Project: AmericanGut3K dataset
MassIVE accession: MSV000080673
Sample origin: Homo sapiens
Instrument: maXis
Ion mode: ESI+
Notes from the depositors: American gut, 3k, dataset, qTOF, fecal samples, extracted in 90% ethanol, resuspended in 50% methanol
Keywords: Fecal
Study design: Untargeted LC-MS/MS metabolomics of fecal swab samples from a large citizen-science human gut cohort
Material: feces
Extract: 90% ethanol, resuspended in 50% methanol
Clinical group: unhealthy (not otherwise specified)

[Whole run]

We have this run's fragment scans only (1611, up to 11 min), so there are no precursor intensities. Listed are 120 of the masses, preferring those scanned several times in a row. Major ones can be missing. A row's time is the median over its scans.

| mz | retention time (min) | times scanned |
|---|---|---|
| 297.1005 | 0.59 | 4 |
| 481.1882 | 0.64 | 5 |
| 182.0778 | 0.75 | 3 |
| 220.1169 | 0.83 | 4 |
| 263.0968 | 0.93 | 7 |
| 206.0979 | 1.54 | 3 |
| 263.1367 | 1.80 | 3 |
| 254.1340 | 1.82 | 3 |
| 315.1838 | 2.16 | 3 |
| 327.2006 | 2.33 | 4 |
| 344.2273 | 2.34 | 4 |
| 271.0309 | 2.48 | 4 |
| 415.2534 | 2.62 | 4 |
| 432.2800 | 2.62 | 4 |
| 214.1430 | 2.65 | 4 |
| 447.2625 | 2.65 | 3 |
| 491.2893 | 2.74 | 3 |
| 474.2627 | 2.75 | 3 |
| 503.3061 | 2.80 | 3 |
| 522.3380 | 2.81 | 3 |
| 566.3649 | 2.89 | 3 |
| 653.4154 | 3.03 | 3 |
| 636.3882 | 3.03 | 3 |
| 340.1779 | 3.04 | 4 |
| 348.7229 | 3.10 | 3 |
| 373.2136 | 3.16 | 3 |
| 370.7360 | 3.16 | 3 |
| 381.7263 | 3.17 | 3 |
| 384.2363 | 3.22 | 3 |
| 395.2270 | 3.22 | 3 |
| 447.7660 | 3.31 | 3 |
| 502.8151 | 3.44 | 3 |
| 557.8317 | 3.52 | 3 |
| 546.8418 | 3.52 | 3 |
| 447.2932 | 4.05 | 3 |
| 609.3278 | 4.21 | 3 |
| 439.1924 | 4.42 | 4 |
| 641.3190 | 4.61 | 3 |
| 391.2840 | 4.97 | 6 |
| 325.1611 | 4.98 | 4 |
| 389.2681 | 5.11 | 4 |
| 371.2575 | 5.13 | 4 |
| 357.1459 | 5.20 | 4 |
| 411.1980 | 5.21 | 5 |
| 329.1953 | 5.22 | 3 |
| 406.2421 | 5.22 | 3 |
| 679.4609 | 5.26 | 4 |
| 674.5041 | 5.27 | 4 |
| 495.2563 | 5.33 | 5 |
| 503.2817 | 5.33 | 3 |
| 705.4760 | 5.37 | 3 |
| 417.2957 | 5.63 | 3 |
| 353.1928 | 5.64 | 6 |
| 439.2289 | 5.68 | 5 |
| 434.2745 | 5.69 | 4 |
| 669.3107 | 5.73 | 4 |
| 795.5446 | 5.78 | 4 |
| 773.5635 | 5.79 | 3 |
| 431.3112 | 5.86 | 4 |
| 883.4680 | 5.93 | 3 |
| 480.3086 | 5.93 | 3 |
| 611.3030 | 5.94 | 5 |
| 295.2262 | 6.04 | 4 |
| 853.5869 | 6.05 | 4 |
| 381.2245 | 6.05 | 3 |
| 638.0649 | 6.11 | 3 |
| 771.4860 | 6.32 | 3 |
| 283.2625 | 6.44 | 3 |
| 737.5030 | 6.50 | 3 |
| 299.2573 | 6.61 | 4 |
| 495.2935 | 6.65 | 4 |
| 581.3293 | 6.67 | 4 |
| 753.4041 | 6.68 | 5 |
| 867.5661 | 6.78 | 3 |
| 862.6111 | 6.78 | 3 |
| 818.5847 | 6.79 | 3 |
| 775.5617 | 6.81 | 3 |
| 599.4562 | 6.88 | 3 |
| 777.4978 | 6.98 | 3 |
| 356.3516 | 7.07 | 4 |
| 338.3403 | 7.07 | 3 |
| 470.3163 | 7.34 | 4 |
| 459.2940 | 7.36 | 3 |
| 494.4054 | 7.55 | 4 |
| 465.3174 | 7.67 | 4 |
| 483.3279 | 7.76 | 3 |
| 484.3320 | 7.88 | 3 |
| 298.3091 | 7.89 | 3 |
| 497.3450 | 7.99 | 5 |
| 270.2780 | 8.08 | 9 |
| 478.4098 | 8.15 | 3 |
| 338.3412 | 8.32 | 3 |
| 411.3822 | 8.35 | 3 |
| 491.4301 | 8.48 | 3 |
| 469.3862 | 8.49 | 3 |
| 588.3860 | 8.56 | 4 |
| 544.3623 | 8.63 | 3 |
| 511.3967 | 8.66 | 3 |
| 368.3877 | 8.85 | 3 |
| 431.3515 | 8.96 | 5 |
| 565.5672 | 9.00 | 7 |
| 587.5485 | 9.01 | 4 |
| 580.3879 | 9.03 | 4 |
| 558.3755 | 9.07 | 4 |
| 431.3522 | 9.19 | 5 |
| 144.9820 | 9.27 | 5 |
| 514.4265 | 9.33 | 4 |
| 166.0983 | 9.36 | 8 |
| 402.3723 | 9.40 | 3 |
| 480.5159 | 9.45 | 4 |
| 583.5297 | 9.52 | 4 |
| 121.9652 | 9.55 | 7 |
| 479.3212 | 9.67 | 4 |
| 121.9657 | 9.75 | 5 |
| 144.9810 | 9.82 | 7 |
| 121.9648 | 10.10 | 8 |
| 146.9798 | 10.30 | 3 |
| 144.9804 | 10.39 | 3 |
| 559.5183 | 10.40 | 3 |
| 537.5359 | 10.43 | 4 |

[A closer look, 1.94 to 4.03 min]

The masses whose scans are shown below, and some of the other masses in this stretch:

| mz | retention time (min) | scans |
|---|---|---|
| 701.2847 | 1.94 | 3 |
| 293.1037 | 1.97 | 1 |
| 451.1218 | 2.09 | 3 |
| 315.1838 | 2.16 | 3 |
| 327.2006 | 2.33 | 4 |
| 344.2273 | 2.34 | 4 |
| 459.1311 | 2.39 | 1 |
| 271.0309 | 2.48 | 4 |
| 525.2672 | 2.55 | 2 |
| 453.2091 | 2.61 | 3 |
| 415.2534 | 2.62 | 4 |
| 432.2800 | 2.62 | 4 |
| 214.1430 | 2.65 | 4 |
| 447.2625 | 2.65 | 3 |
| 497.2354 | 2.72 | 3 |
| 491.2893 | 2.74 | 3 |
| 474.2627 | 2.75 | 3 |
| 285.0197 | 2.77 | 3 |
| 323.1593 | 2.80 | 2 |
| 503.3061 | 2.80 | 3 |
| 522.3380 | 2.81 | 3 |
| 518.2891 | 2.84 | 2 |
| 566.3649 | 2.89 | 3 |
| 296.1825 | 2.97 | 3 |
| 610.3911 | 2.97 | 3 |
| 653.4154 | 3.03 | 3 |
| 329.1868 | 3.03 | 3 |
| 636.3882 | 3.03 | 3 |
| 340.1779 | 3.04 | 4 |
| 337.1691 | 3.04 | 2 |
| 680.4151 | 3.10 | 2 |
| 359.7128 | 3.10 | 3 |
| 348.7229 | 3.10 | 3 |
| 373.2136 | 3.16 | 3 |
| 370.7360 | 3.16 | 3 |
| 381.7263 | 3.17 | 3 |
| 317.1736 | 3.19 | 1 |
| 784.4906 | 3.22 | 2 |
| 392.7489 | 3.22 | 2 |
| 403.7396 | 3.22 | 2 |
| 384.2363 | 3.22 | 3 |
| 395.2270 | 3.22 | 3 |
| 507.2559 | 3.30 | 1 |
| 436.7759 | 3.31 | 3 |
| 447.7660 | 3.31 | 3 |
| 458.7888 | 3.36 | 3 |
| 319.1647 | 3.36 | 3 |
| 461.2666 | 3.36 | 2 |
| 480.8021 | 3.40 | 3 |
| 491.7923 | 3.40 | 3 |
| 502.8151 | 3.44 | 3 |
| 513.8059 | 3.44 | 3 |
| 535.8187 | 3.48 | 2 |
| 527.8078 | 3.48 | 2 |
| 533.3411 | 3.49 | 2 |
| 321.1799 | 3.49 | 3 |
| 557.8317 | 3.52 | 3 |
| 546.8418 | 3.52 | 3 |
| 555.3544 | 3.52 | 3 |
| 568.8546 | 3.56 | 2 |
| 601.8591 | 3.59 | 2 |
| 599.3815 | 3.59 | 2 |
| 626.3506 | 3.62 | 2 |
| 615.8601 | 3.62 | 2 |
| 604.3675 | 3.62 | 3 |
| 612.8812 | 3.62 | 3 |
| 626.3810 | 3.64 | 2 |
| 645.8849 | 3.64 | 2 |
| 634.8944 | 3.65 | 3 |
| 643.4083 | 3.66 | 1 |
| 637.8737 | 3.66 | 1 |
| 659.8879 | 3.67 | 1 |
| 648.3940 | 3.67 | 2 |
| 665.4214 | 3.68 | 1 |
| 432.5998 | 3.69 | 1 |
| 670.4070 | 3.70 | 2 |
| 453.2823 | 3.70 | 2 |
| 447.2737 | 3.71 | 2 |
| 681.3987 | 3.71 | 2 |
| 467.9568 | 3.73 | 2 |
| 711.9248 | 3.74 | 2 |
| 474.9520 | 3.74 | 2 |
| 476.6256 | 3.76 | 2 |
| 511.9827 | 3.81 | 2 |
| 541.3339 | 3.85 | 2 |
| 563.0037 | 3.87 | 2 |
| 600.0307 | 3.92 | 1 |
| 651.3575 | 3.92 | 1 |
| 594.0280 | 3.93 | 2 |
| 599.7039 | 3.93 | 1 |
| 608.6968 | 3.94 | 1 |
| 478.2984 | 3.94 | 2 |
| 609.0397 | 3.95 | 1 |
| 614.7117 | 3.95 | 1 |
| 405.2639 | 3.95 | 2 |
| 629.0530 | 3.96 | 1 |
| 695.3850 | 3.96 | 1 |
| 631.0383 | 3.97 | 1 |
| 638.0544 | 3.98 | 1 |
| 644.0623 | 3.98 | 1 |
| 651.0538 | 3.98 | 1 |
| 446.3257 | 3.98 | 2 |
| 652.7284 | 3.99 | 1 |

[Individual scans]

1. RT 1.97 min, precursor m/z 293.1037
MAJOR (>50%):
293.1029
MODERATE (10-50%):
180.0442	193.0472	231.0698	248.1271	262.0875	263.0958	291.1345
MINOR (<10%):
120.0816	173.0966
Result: No formula scored well. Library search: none.

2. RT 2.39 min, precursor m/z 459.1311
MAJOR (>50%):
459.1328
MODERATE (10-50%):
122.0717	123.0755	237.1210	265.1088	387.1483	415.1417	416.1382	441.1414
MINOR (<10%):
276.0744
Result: Neutral losses: CO2 to 415.1417. No formula scored well. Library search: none.

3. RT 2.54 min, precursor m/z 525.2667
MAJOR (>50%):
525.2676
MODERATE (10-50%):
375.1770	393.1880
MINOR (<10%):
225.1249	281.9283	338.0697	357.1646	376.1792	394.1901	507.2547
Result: Neutral losses: H2O to 507.2547. No formula scored well. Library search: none.

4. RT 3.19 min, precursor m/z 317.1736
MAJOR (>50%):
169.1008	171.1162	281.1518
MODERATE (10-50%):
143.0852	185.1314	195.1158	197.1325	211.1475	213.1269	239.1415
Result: Ion formula C19H25O4+; adduct and structure open. Confidence 1.00.
Peak formulas, by exact mass: 143.0852: C11H11+ (loss of C8H14O4); 169.1008: C13H13+ (loss of C6H12O4); 171.1162: C13H15+ (loss of C6H10O4); 185.1314: C14H17+ (loss of C5H8O4); 195.1158: C15H15+ (loss of C4H10O4); 197.1325: C15H17+ (loss of C4H8O4); 211.1475: C16H19+ (loss of C3H6O4); 213.1269: C15H17O+ (loss of C4H8O3); 239.1415: C17H19O+ (loss of C2H6O3); 281.1518: C19H21O2+ (loss of 2 H2O)

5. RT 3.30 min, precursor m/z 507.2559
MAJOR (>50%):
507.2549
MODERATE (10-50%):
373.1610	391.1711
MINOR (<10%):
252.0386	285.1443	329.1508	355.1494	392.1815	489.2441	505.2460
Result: Tentative composition C25H40NaO9+. Confidence 0.83.
Peak formulas, by exact mass: 285.1443: C16H22NaO3+; 373.1610: C19H26NaO6+ (loss of C6H14O3); 391.1711: C19H28NaO7+ (loss of C6H12O2); 392.1815: C19H29NaO7+•; 489.2441: C25H38NaO8+ (loss of H2O); 507.2549: C25H40NaO9+ (precursor)

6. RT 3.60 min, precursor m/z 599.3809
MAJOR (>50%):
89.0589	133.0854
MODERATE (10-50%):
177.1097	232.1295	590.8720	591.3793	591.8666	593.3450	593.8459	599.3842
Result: By mass alone: 89.0589 C4H9O2+. No formula scored well. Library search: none.

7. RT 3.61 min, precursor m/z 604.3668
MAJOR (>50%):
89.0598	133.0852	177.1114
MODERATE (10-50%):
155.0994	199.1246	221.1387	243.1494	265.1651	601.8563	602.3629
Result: Tentative composition C30H54NO11+. This scan alone may not settle the call. Confidence 0.89.
Peak formulas, by exact mass: 89.0598: C4H9O2+; 133.0852: C6H13O3+; 221.1387: C10H21O5+; 265.1651: C12H25O6+

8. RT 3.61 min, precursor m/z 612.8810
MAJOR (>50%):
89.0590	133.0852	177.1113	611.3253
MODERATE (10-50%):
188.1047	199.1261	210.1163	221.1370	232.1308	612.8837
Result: By mass alone: 89.0590 C4H9O2+. No formula scored well. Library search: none.

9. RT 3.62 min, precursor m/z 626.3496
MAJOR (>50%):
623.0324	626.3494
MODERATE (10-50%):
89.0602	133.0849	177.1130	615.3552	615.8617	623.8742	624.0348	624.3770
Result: Tentative composition C30H53NNaO11+. Another ion of the same compound would help confirm this. Much of the strong signal is not assigned to this ion.

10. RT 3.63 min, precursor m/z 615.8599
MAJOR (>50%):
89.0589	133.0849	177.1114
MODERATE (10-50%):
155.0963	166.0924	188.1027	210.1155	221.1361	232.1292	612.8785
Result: By mass alone: 89.0589 C4H9O2+. No formula scored well. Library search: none.

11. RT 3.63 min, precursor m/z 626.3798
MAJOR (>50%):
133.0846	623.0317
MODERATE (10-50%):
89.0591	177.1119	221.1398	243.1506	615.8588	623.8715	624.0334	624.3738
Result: By mass alone: 89.0591 C4H9O2+. No formula scored well. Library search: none.

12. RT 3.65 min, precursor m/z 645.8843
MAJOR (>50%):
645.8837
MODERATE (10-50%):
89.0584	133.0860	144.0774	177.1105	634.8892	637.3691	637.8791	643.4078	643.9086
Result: By mass alone: 133.0860 C6H13O3+. No formula scored well. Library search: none.

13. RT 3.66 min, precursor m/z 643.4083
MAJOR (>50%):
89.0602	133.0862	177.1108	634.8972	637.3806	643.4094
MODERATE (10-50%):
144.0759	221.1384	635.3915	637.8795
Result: By mass alone: 144.0759 C5H10N3O2+, 133.0862 C6H13O3+, 89.0602 C4H9O2+. No formula scored well. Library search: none.

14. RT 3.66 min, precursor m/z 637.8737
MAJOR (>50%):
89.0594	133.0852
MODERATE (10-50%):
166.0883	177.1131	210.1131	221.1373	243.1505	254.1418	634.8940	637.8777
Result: By mass alone: 89.0594 C4H9O2+. No formula scored well. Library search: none.

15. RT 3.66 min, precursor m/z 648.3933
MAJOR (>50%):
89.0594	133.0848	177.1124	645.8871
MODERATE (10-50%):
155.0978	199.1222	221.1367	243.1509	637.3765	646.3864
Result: Tentative composition C32H58NO12+. This scan alone may not settle the call. Confidence 0.83.
Peak formulas, by exact mass: 89.0594: C4H9O2+; 133.0848: C6H13O3+; 221.1367: C10H21O5+

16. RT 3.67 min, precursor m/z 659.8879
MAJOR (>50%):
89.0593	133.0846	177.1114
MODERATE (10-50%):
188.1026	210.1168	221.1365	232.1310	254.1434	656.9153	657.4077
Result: By mass alone: 89.0593 C4H9O2+. No formula scored well. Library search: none.

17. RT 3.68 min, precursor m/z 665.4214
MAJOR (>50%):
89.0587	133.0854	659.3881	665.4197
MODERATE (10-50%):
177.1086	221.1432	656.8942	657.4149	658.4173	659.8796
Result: Tentative composition C32H66KO11+. This scan alone may not settle the call. Much of the strong signal is not assigned to this ion.

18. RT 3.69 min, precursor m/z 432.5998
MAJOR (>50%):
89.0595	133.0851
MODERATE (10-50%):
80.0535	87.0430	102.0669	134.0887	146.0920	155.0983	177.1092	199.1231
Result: By mass alone: 89.0595 C4H9O2+, 87.0430 C4H7O2+. No formula scored well. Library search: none.

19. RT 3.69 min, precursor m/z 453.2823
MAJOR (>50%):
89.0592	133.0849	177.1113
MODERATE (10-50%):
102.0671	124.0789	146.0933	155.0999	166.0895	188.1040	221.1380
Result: By mass alone: 89.0592 C4H9O2+. No formula scored well. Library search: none.

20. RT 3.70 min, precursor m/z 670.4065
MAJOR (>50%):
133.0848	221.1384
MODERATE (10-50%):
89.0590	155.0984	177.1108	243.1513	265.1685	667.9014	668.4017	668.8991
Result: By mass alone: 89.0590 C4H9O2+. No formula scored well. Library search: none.

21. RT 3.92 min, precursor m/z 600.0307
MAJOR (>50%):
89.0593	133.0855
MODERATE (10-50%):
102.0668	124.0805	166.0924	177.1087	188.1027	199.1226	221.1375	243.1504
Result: By mass alone: 89.0593 C4H9O2+. No formula scored well. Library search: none.

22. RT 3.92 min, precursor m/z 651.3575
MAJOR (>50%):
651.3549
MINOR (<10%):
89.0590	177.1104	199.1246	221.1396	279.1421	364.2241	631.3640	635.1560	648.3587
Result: Tentative composition C29H56NaO14+. Another ion of the same compound would help confirm this.

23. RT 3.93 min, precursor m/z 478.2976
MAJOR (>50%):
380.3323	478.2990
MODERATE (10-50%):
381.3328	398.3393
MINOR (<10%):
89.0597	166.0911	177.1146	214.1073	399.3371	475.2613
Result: Tentative composition C27H44NO4S+. This scan alone may not settle the call. Confidence 0.87.
Peak formulas, by exact mass: 214.1073: C10H16NO4+; 380.3323: C27H42N+ (loss of H2O4S); 398.3393: C27H44NO+ (loss of SO3); 478.2990: C27H44NO4S+ (precursor)

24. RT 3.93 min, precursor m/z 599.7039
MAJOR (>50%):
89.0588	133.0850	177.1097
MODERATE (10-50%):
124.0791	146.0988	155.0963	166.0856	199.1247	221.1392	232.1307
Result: By mass alone: 89.0588 C4H9O2+. No formula scored well. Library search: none.

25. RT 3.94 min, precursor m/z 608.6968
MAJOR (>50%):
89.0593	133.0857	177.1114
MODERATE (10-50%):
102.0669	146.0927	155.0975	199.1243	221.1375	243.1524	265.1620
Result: By mass alone: 89.0593 C4H9O2+. No formula scored well. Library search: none.

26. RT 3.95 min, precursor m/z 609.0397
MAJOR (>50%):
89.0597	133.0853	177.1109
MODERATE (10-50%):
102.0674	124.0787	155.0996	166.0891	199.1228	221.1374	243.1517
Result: By mass alone: 89.0597 C4H9O2+. No formula scored well. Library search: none.

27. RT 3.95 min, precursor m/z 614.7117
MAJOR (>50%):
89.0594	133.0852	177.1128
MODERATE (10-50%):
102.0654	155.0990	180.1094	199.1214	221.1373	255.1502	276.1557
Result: By mass alone: 102.0654 C3H8N3O+, 89.0594 C4H9O2+. No formula scored well. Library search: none.

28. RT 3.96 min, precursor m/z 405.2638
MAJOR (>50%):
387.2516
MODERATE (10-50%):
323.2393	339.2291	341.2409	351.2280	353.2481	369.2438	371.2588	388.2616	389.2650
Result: Ion formula C24H37O5+; adduct and structure open. This scan alone may not settle the call.

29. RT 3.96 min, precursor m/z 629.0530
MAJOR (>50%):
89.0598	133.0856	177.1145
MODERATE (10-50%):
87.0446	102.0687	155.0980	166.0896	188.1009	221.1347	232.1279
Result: By mass alone: 89.0598 C4H9O2+, 87.0446 C4H7O2+. No formula scored well. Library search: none.

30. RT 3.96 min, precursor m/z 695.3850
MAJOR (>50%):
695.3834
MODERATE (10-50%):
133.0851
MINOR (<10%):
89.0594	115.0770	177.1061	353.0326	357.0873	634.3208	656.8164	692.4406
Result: Tentative composition C31H60NaO15+. Another ion of the same compound would help confirm this.

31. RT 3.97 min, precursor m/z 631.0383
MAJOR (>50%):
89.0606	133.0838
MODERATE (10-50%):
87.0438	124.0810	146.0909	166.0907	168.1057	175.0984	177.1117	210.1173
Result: By mass alone: 87.0438 C4H7O2+. No formula scored well. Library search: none.

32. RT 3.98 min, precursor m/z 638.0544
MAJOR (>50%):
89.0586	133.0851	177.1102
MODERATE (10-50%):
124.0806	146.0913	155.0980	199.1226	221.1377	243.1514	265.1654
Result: By mass alone: 146.0913 C5H12N3O2+, 89.0586 C4H9O2+. No formula scored well. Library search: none.

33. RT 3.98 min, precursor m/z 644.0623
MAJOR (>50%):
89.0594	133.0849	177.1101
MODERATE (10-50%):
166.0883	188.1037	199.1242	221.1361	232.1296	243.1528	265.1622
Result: By mass alone: 89.0594 C4H9O2+. No formula scored well. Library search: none.

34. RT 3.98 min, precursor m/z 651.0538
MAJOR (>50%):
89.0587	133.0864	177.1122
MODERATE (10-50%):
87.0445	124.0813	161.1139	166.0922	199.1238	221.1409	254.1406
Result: By mass alone: 133.0864 C6H13O3+, 89.0587 C4H9O2+, 87.0445 C4H7O2+. No formula scored well. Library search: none.

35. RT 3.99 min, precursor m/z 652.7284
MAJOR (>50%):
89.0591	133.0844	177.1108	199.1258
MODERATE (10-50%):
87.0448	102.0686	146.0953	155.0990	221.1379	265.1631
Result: By mass alone: 146.0953 C10H12N+, 89.0591 C4H9O2+, 87.0448 C4H7O2+. No formula scored well. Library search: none.

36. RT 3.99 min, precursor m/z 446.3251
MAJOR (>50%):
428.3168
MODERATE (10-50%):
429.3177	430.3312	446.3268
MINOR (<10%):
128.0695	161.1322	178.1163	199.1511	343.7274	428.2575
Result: Ion formula C27H44NO4+; adduct and structure open. This scan alone may not settle the call. Confidence 0.96.
Peak formulas, by exact mass: 161.1322: C12H17+; 428.3168: C27H42NO3+ (loss of H2O); 446.3268: C27H44NO4+ (precursor)

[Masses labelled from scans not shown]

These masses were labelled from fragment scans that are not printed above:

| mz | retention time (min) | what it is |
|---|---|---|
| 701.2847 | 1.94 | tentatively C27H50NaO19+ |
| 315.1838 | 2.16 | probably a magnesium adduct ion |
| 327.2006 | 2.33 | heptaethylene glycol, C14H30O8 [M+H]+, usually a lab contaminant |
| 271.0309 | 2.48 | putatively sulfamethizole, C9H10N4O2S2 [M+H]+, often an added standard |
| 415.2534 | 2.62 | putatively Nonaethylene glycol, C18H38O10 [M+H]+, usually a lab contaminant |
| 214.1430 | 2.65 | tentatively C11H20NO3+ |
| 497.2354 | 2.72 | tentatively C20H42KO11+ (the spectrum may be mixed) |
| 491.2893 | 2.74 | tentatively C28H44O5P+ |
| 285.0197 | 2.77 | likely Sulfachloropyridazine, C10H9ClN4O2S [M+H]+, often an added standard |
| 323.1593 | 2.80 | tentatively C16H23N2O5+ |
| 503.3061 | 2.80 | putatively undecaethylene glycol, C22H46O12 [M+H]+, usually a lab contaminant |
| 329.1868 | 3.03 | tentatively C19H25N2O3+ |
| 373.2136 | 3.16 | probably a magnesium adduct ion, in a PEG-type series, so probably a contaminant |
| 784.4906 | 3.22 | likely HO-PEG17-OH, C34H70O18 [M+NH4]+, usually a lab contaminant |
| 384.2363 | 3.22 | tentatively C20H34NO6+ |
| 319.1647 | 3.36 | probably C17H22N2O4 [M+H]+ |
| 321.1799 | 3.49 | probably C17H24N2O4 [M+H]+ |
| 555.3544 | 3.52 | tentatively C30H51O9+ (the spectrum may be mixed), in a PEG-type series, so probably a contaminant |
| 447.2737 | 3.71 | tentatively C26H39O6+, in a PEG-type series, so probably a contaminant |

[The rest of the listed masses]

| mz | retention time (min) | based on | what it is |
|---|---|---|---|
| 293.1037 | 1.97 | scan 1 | no label |
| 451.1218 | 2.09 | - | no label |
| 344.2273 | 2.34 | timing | probably [M+NH4]+ of the molecule that gives 327.2006 (heptaethylene glycol), usually a lab contaminant |
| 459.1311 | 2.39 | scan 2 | no label |
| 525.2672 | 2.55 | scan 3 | no label |
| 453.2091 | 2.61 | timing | probably [M+K]+ of the molecule that gives 415.2534 (putatively Nonaethylene glycol), usually a lab contaminant |
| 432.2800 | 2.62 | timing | probably [M+NH4]+ of the molecule that gives 415.2534 (putatively Nonaethylene glycol), usually a lab contaminant |
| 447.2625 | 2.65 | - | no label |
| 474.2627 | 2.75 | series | probably a PEG-type polymer or detergent, in a series 44.026 Da apart in neutral mass |
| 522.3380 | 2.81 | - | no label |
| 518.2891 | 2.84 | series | probably a PEG-type polymer or detergent, in a series 44.026 Da apart in neutral mass |
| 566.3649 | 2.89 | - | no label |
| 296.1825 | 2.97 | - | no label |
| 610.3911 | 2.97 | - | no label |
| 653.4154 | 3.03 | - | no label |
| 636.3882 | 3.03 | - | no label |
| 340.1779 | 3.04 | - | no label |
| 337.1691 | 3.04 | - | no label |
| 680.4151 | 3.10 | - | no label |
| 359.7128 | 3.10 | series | probably a PEG-type polymer or detergent, in a series 44.026 Da apart in neutral mass |
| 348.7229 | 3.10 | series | probably a PEG-type polymer or detergent, in a series 44.026 Da apart in neutral mass |
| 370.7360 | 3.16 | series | probably a PEG-type polymer or detergent, in a series 44.026 Da apart in neutral mass |
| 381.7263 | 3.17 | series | probably a PEG-type polymer or detergent, in a series 44.026 Da apart in neutral mass |
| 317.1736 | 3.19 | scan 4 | C19H25O4+ |
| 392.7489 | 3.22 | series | probably a PEG-type polymer or detergent, in a series 44.026 Da apart in neutral mass |
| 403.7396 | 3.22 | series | probably a PEG-type polymer or detergent, in a series 44.026 Da apart in neutral mass |
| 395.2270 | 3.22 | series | probably a PEG-type polymer or detergent, in a series 44.026 Da apart in neutral mass |
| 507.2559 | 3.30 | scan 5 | tentatively C25H40NaO9+ |
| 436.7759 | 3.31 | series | probably a PEG-type polymer or detergent, in a series 44.026 Da apart in neutral mass |
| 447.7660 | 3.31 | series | probably a PEG-type polymer or detergent, in a series 44.026 Da apart in neutral mass |
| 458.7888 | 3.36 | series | probably a PEG-type polymer or detergent, in a series 44.026 Da apart in neutral mass |
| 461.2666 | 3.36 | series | probably a PEG-type polymer or detergent, in a series 44.026 Da apart in neutral mass |
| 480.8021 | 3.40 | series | probably a PEG-type polymer or detergent, in a series 44.026 Da apart in neutral mass |
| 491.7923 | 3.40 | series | probably a PEG-type polymer or detergent, in a series 44.026 Da apart in neutral mass |
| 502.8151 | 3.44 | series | probably a PEG-type polymer or detergent, in a series 44.026 Da apart in neutral mass |
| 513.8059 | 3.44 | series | probably a PEG-type polymer or detergent, in a series 44.026 Da apart in neutral mass |
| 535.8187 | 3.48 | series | probably a PEG-type polymer or detergent, in a series 44.026 Da apart in neutral mass |
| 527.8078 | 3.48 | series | probably a PEG-type polymer or detergent, in a series 44.026 Da apart in neutral mass |
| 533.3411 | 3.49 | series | probably a PEG-type polymer or detergent, in a series 44.026 Da apart in neutral mass |
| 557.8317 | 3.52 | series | probably a PEG-type polymer or detergent, in a series 44.026 Da apart in neutral mass |
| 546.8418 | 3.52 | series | probably a PEG-type polymer or detergent, in a series 44.026 Da apart in neutral mass |
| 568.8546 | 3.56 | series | probably a PEG-type polymer or detergent, in a series 44.026 Da apart in neutral mass |
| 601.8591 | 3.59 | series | probably a PEG-type polymer or detergent, in a series 44.026 Da apart in neutral mass |
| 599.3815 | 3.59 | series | probably a PEG-type polymer or detergent, in a series 44.026 Da apart in neutral mass |
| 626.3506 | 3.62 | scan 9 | tentatively C30H53NNaO11+ (the spectrum may be mixed) |
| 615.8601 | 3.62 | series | probably a PEG-type polymer or detergent, in a series 44.026 Da apart in neutral mass |
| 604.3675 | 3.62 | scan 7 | tentatively C30H54NO11+, in a PEG-type series, so probably a contaminant |
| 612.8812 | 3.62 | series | probably a PEG-type polymer or detergent, in a series 44.026 Da apart in neutral mass |
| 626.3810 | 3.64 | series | probably a PEG-type polymer or detergent, in a series 44.026 Da apart in neutral mass |
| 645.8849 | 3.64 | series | probably a PEG-type polymer or detergent, in a series 44.026 Da apart in neutral mass |
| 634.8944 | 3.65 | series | probably a PEG-type polymer or detergent, in a series 44.026 Da apart in neutral mass |
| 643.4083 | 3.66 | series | probably a PEG-type polymer or detergent, in a series 44.026 Da apart in neutral mass |
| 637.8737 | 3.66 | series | probably a PEG-type polymer or detergent, in a series 44.026 Da apart in neutral mass |
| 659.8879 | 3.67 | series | probably a PEG-type polymer or detergent, in a series 44.026 Da apart in neutral mass |
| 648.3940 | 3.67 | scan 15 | tentatively C32H58NO12+, in a PEG-type series, so probably a contaminant |
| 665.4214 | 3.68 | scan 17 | tentatively C32H66KO11+ (the spectrum may be mixed) |
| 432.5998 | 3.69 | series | probably a PEG-type polymer or detergent, in a series 44.026 Da apart in neutral mass |
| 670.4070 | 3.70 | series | probably a PEG-type polymer or detergent, in a series 44.026 Da apart in neutral mass |
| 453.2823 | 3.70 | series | probably a PEG-type polymer or detergent, in a series 44.026 Da apart in neutral mass |
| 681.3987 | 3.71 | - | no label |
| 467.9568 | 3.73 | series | probably a PEG-type polymer or detergent, in a series 44.026 Da apart in neutral mass |
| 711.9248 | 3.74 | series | probably a PEG-type polymer or detergent, in a series 44.026 Da apart in neutral mass |
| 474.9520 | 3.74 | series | probably a PEG-type polymer or detergent, in a series 44.026 Da apart in neutral mass |
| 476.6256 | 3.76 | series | probably a PEG-type polymer or detergent, in a series 44.026 Da apart in neutral mass |
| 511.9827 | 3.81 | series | probably a PEG-type polymer or detergent, in a series 44.026 Da apart in neutral mass |
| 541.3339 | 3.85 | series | probably a PEG-type polymer or detergent, in a series 44.026 Da apart in neutral mass |
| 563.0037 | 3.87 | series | probably a PEG-type polymer or detergent, in a series 44.026 Da apart in neutral mass |
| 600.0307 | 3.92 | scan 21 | no label |
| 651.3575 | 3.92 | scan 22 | tentatively C29H56NaO14+ |
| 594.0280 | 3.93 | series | probably a PEG-type polymer or detergent, in a series 44.026 Da apart in neutral mass |
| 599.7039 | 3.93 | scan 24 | no label |
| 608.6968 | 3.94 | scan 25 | no label |
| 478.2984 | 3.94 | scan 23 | tentatively C27H44NO4S+ |
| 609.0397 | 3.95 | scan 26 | no label |
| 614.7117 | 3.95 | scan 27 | no label |
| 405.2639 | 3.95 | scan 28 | probably C24H37O5+ |
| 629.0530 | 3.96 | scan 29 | no label |
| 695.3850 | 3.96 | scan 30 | tentatively C31H60NaO15+ |
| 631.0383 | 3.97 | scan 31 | no label |
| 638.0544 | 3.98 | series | probably a PEG-type polymer or detergent, in a series 44.026 Da apart in neutral mass |
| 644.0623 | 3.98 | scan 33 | no label |
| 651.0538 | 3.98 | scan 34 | no label |
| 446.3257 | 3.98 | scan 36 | probably C27H44NO4+ |
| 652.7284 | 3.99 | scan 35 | no label |

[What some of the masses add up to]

- At 2.33 min, 2 masses probably come from one molecule, heptaethylene glycol (C14H30O8), usually a lab contaminant: 327.2006 [M+H]+ and 344.2273 [M+NH4]+.
- At 2.62 min, 3 masses probably come from one molecule, putatively Nonaethylene glycol (C18H38O10), usually a lab contaminant: 415.2534 [M+H]+, 432.2800 [M+NH4]+ and 453.2091 [M+K]+.